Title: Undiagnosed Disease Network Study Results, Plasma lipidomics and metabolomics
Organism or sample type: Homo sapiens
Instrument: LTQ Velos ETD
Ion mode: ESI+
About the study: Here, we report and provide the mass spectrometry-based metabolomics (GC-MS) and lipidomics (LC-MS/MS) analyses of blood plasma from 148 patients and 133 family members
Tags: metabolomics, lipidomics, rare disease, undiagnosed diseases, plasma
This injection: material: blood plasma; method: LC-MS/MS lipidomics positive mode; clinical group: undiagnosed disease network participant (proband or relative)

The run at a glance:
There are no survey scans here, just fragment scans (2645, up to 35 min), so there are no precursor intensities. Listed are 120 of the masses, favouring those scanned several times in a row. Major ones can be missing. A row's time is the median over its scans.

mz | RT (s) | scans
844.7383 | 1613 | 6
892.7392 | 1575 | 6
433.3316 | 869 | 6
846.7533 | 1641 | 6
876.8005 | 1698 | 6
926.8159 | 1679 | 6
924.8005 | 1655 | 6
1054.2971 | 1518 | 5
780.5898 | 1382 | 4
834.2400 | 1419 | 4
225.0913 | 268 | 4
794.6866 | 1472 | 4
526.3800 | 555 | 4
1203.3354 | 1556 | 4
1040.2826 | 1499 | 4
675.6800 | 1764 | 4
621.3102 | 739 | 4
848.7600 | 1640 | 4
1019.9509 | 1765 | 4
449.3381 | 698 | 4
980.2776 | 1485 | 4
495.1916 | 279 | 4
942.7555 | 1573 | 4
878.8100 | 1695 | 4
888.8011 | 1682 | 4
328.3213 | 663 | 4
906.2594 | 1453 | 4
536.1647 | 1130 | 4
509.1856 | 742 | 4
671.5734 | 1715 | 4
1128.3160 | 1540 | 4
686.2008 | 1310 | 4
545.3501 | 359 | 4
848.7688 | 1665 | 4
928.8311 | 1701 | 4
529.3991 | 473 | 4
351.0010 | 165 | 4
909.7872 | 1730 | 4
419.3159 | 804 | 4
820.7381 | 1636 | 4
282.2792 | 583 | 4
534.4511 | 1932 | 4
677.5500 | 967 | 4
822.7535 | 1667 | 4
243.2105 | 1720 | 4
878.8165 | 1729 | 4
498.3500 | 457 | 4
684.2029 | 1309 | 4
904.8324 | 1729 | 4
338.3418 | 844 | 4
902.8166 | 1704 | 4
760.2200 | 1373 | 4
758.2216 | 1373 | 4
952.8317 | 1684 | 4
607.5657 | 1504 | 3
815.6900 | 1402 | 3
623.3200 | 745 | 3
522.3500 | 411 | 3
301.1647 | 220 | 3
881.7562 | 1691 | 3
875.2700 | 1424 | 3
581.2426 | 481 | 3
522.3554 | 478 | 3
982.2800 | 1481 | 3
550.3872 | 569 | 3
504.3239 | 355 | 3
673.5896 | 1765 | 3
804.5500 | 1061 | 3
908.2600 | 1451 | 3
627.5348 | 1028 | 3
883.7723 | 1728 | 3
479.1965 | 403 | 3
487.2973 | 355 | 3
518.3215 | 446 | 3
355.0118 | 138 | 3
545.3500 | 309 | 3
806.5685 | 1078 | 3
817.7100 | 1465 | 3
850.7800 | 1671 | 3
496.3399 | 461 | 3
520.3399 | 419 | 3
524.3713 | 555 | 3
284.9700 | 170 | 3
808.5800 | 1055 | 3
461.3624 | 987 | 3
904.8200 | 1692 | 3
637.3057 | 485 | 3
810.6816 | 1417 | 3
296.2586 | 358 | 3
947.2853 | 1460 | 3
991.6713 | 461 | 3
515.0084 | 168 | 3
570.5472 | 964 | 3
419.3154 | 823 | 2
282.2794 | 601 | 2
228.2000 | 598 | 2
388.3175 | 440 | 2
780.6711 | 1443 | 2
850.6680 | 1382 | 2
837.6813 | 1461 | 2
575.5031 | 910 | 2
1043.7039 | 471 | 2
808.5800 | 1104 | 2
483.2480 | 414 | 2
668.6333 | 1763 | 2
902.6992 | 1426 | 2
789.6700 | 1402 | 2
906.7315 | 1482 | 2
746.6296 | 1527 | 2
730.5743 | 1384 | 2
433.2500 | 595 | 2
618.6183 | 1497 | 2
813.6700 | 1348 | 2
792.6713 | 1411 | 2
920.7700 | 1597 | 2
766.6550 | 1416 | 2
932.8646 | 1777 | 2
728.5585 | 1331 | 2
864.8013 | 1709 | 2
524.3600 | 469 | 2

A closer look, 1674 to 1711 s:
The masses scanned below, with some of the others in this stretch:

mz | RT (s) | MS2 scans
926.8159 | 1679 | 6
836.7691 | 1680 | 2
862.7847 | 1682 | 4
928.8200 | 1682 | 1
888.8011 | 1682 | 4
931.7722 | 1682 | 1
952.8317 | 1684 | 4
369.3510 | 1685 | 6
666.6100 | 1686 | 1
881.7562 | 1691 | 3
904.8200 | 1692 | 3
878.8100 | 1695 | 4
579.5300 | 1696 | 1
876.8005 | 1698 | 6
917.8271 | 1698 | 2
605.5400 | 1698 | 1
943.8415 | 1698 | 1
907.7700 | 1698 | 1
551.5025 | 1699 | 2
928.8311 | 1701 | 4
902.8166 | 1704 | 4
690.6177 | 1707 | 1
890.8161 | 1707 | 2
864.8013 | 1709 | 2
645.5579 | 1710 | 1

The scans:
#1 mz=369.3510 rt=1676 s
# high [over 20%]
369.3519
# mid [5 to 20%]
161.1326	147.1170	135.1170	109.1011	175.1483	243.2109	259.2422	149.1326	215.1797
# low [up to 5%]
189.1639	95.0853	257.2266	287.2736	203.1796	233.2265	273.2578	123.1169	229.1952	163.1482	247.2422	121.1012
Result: Ion formula C27H45+; adduct and structure open. Confidence 1.00.
Peaks:
m/z 369.3519 precursor
m/z 287.2736 C21H35+ (loss of C6H10)
m/z 273.2578 C20H33+ (loss of C7H12)
m/z 259.2422 C19H31+
m/z 257.2266 C19H29+
m/z 247.2422 C18H31+
m/z 243.2109 C18H27+
m/z 233.2265 C17H29+
m/z 229.1952 C17H25+
m/z 215.1797 C16H23+
m/z 203.1796 C15H23+
m/z 189.1639 C14H21+
m/z 175.1483 C13H19+
m/z 163.1482 C12H19+
m/z 161.1326 C12H17+
m/z 149.1326 C11H17+
m/z 147.1170 C11H15+
m/z 135.1170 C10H15+
m/z 123.1169 C9H15+
m/z 121.1012 C9H13+
m/z 109.1011 C8H13+
m/z 95.0853 C7H11+

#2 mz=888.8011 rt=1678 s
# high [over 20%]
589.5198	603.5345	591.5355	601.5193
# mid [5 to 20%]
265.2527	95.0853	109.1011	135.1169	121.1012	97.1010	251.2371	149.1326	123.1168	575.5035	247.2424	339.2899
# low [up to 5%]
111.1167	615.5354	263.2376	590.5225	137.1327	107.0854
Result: Lipid: TG 53:3 (C56H102O6, [M+NH4]+). Only the total of carbons and double bonds is known.
Peaks:
m/z 615.5354 C40H71O4+
m/z 603.5345 C39H71O4+
m/z 601.5193 C39H69O4+
m/z 591.5355 C38H71O4+
m/z 589.5198 C38H69O4+
m/z 575.5035 C37H67O4+
m/z 339.2899 C21H39O3+
m/z 265.2527 C18H33O+
m/z 263.2376 C18H31O+
m/z 251.2371 C17H31O+
m/z 247.2424 C18H31+
m/z 149.1326 C11H17+
m/z 135.1169 C10H15+
m/z 123.1168 C9H15+
m/z 121.1012 C9H13+
m/z 111.1167 C8H15+
m/z 109.1011 C8H13+
m/z 97.1010 C7H13+
m/z 95.0853 C7H11+

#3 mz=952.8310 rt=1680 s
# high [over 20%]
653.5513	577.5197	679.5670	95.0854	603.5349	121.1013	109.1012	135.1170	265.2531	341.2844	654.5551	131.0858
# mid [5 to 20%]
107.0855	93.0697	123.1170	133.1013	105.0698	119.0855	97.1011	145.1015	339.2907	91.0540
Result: Level 3: TG 58:6 | C61H106O6 | [M+NH4]+. Only the total of carbons and double bonds is known.
Peaks:
m/z 679.5670 C45H75O4+
m/z 653.5513 C43H73O4+
m/z 603.5349 C39H71O4+
m/z 577.5197 C37H69O4+
m/z 341.2844 C24H37O+
m/z 339.2907 C21H39O3+
m/z 265.2531 C18H33O+
m/z 145.1015 C11H13+
m/z 135.1170 C10H15+
m/z 133.1013 C10H13+
m/z 131.0858 C10H11+
m/z 123.1170 C9H15+
m/z 121.1013 C9H13+
m/z 119.0855 C9H11+
m/z 109.1012 C8H13+
m/z 107.0855 C8H11+
m/z 105.0698 C8H9+
m/z 97.1011 C7H13+
m/z 95.0854 C7H11+
m/z 93.0697 C7H9+
m/z 91.0540 C7H7+

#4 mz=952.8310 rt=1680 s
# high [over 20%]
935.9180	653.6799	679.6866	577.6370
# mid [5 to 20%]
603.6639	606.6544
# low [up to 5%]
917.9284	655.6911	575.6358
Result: Ion formula C61H110NO6+; adduct and structure open. This scan alone may not settle the call.

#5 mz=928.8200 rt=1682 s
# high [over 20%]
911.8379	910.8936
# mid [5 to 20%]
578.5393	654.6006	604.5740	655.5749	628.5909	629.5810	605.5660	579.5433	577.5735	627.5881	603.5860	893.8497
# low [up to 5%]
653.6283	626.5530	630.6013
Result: Tentative composition C59H108NO6+. What was isolated is the M+2 isotope of that ion.

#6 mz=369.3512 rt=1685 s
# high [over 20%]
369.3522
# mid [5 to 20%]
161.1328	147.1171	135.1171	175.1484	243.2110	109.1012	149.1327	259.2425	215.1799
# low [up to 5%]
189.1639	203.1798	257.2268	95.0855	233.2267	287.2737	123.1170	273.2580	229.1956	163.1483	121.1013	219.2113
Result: Ion formula C27H45+; adduct and structure open. Confidence 1.00. Class: Steroids and steroid derivatives.
Peaks:
m/z 369.3522 precursor
m/z 287.2737 C21H35+ (loss of C6H10)
m/z 273.2580 C20H33+ (loss of C7H12)
m/z 259.2425 C19H31+
m/z 257.2268 C19H29+
m/z 243.2110 C18H27+
m/z 233.2267 C17H29+
m/z 229.1956 C17H25+
m/z 219.2113 C16H27+
m/z 215.1799 C16H23+
m/z 203.1798 C15H23+
m/z 189.1639 C14H21+
m/z 175.1484 C13H19+
m/z 163.1483 C12H19+
m/z 161.1328 C12H17+
m/z 149.1327 C11H17+
m/z 147.1171 C11H15+
m/z 135.1171 C10H15+
m/z 123.1170 C9H15+
m/z 121.1013 C9H13+
m/z 109.1012 C8H13+
m/z 95.0855 C7H11+

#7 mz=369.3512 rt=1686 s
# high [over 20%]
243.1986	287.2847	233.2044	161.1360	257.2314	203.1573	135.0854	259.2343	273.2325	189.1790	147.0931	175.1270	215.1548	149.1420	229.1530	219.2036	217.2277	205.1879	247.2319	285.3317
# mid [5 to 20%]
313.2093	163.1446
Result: Tentative composition C27H45+. This scan alone may not settle the call. Much of the strong signal is not assigned to this ion.

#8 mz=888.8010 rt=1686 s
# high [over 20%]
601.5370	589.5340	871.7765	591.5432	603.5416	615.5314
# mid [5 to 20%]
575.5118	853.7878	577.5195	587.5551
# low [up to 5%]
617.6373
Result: Tentative composition C56H106NO6+. This scan alone may not settle the call.

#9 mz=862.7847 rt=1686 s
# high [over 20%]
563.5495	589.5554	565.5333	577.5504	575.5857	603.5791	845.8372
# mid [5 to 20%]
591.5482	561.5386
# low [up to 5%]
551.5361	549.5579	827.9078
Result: Tentative composition C54H104NO6+. This scan alone may not settle the call.

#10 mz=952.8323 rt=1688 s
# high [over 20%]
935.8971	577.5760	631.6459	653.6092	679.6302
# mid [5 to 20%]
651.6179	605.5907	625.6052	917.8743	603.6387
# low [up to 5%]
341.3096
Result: Tentative composition C61H110NO6+.

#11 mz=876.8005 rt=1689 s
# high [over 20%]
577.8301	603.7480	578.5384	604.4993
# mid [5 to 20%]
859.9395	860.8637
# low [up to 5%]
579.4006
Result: Ion formula C55H106NO6+; adduct and structure open. This scan alone may not settle the call. Much of the strong signal is not assigned to this ion.

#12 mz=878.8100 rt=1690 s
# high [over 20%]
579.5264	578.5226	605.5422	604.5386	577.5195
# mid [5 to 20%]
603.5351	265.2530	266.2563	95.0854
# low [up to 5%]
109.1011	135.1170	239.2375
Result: Tentative composition C55H106NO6+. What was isolated is the M+2 isotope of that ion.

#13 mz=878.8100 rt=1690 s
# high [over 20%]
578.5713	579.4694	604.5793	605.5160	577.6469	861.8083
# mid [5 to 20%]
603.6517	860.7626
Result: Tentative composition C55H106NO6+. What was isolated is the M+2 isotope of that ion.

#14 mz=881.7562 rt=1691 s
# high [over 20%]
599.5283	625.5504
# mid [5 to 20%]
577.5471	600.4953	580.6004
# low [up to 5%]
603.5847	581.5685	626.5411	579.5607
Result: Ion formula C55H102NaO6+; adduct and structure open. This scan alone may not settle the call.

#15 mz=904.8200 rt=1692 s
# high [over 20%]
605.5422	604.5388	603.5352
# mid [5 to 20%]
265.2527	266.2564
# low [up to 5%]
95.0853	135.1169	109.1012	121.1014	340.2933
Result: Tentative composition C57H108NO6+. What was isolated is the M+2 isotope of that ion.

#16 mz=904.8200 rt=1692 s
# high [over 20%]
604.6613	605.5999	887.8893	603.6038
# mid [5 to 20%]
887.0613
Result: Tentative composition C57H108NO6+. What was isolated is the M+2 isotope of that ion.

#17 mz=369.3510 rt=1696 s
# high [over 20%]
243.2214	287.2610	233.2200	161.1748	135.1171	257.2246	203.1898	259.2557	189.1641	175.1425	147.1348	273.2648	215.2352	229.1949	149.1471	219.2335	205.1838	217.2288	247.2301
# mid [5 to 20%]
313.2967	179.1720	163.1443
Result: Tentative composition C27H45+. This scan alone may not settle the call. Much of the strong signal is not assigned to this ion.

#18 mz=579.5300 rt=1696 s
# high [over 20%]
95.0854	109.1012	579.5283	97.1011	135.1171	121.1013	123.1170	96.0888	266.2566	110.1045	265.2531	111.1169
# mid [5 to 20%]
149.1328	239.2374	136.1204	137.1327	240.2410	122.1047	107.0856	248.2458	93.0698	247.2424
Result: By mass alone: 149.1328 C11H17+, 137.1327 C10H17+, 135.1171 C10H15+, 123.1170 C9H15+, 121.1013 C9H13+, 111.1169 C8H15+, 109.1012 C8H13+, 107.0856 C8H11+, 97.1011 C7H13+, 95.0854 C7H11+, 93.0698 C7H9+.

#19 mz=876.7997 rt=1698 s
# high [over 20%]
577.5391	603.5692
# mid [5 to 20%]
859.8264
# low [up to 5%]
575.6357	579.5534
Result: Tentative composition C55H106NO6+.

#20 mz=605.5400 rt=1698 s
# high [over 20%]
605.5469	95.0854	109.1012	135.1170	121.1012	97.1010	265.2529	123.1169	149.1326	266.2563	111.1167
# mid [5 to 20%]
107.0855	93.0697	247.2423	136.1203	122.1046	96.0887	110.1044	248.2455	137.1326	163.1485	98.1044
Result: Tentative formulas, best first: C41H69N2O+, score 0.22. By mass alone: 163.1485 C12H19+, 149.1326 C11H17+, 137.1326 C10H17+, 135.1170 C10H15+, 123.1169 C9H15+, 121.1012 C9H13+, 111.1167 C8H15+, 109.1012 C8H13+, 107.0855 C8H11+, 97.1010 C7H13+, 95.0854 C7H11+, 93.0697 C7H9+.

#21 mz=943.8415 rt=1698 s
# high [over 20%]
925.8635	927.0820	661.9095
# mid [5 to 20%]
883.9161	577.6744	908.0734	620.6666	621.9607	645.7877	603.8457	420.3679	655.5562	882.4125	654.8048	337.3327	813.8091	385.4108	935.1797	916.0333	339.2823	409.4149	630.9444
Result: Tentative composition C59H111N2O6+. Another ion of the same compound would help confirm this.

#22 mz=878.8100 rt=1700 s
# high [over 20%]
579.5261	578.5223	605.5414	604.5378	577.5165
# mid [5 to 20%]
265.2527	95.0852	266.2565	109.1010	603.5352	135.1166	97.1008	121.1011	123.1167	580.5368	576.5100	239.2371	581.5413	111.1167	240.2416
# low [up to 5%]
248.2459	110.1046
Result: Tentative composition C55H106NO6+. What was isolated is the M+2 isotope of that ion.

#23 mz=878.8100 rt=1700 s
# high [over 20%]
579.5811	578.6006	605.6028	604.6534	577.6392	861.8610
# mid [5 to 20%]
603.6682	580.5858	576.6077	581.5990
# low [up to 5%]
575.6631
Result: Tentative composition C55H106NO6+. What was isolated is the M+2 isotope of that ion.

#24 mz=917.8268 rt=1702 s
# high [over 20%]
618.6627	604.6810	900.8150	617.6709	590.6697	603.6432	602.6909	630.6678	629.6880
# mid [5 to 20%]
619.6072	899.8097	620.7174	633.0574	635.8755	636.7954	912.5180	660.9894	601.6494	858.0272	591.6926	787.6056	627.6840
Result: Tentative composition C57H109N2O6+. Another ion of the same compound would help confirm this.

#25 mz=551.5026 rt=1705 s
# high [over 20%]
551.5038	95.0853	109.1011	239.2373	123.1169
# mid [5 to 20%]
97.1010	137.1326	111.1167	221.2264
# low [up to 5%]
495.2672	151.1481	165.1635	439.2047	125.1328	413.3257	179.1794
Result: Ion formula C35H67O4+; adduct and structure open. Confidence 1.00.
Peaks:
m/z 551.5038 precursor
m/z 239.2373 C16H31O+
m/z 221.2264 C16H29+
m/z 165.1635 C12H21+
m/z 151.1481 C11H19+
m/z 137.1326 C10H17+
m/z 125.1328 C9H17+
m/z 123.1169 C9H15+
m/z 111.1167 C8H15+
m/z 109.1011 C8H13+
m/z 97.1010 C7H13+
m/z 95.0853 C7H11+

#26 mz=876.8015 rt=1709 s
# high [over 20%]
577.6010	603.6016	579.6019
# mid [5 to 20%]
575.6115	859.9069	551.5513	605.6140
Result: Tentative composition C55H106NO6+. This scan alone may not settle the call.

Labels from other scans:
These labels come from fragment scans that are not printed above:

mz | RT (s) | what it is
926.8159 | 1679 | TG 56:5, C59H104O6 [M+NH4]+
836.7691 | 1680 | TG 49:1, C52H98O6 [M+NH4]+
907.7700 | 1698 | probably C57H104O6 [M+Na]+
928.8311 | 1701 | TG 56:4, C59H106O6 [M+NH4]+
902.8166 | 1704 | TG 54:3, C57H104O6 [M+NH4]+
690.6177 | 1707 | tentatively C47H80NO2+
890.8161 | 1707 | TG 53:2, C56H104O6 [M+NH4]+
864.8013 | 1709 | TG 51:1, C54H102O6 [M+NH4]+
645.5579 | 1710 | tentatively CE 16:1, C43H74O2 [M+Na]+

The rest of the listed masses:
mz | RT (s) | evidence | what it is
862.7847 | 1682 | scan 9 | tentatively C54H104NO6+
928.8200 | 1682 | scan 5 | perhaps an isotope peak of C59H108NO6+
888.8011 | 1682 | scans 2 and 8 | TG 53:3, C56H102O6 [M+NH4]+
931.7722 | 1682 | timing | probably [M+Na]+ of the molecule that gives 926.8159 (TG 56:5)
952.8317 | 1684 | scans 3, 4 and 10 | TG 58:6, C61H106O6 [M+NH4]+
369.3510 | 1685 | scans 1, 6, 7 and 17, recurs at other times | C27H45+ (perhaps background, or a peak's tail)
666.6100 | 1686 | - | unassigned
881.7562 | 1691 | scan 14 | probably C55H102NaO6+
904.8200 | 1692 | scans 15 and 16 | perhaps an isotope peak of C57H108NO6+
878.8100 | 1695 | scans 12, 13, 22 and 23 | perhaps an isotope peak of C55H106NO6+
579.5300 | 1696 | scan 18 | unassigned
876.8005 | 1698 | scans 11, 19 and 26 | probably C55H106NO6+ (the spectrum may be mixed)
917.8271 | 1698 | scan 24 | tentatively C57H109N2O6+
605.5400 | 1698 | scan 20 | unassigned
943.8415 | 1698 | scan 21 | tentatively C59H111N2O6+
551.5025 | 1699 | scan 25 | C35H67O4+

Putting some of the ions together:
- At 1679 s, 2 masses probably come from one molecule, TG 56:5 (C59H104O6): 926.8159 [M+NH4]+ and 931.7722 [M+Na]+.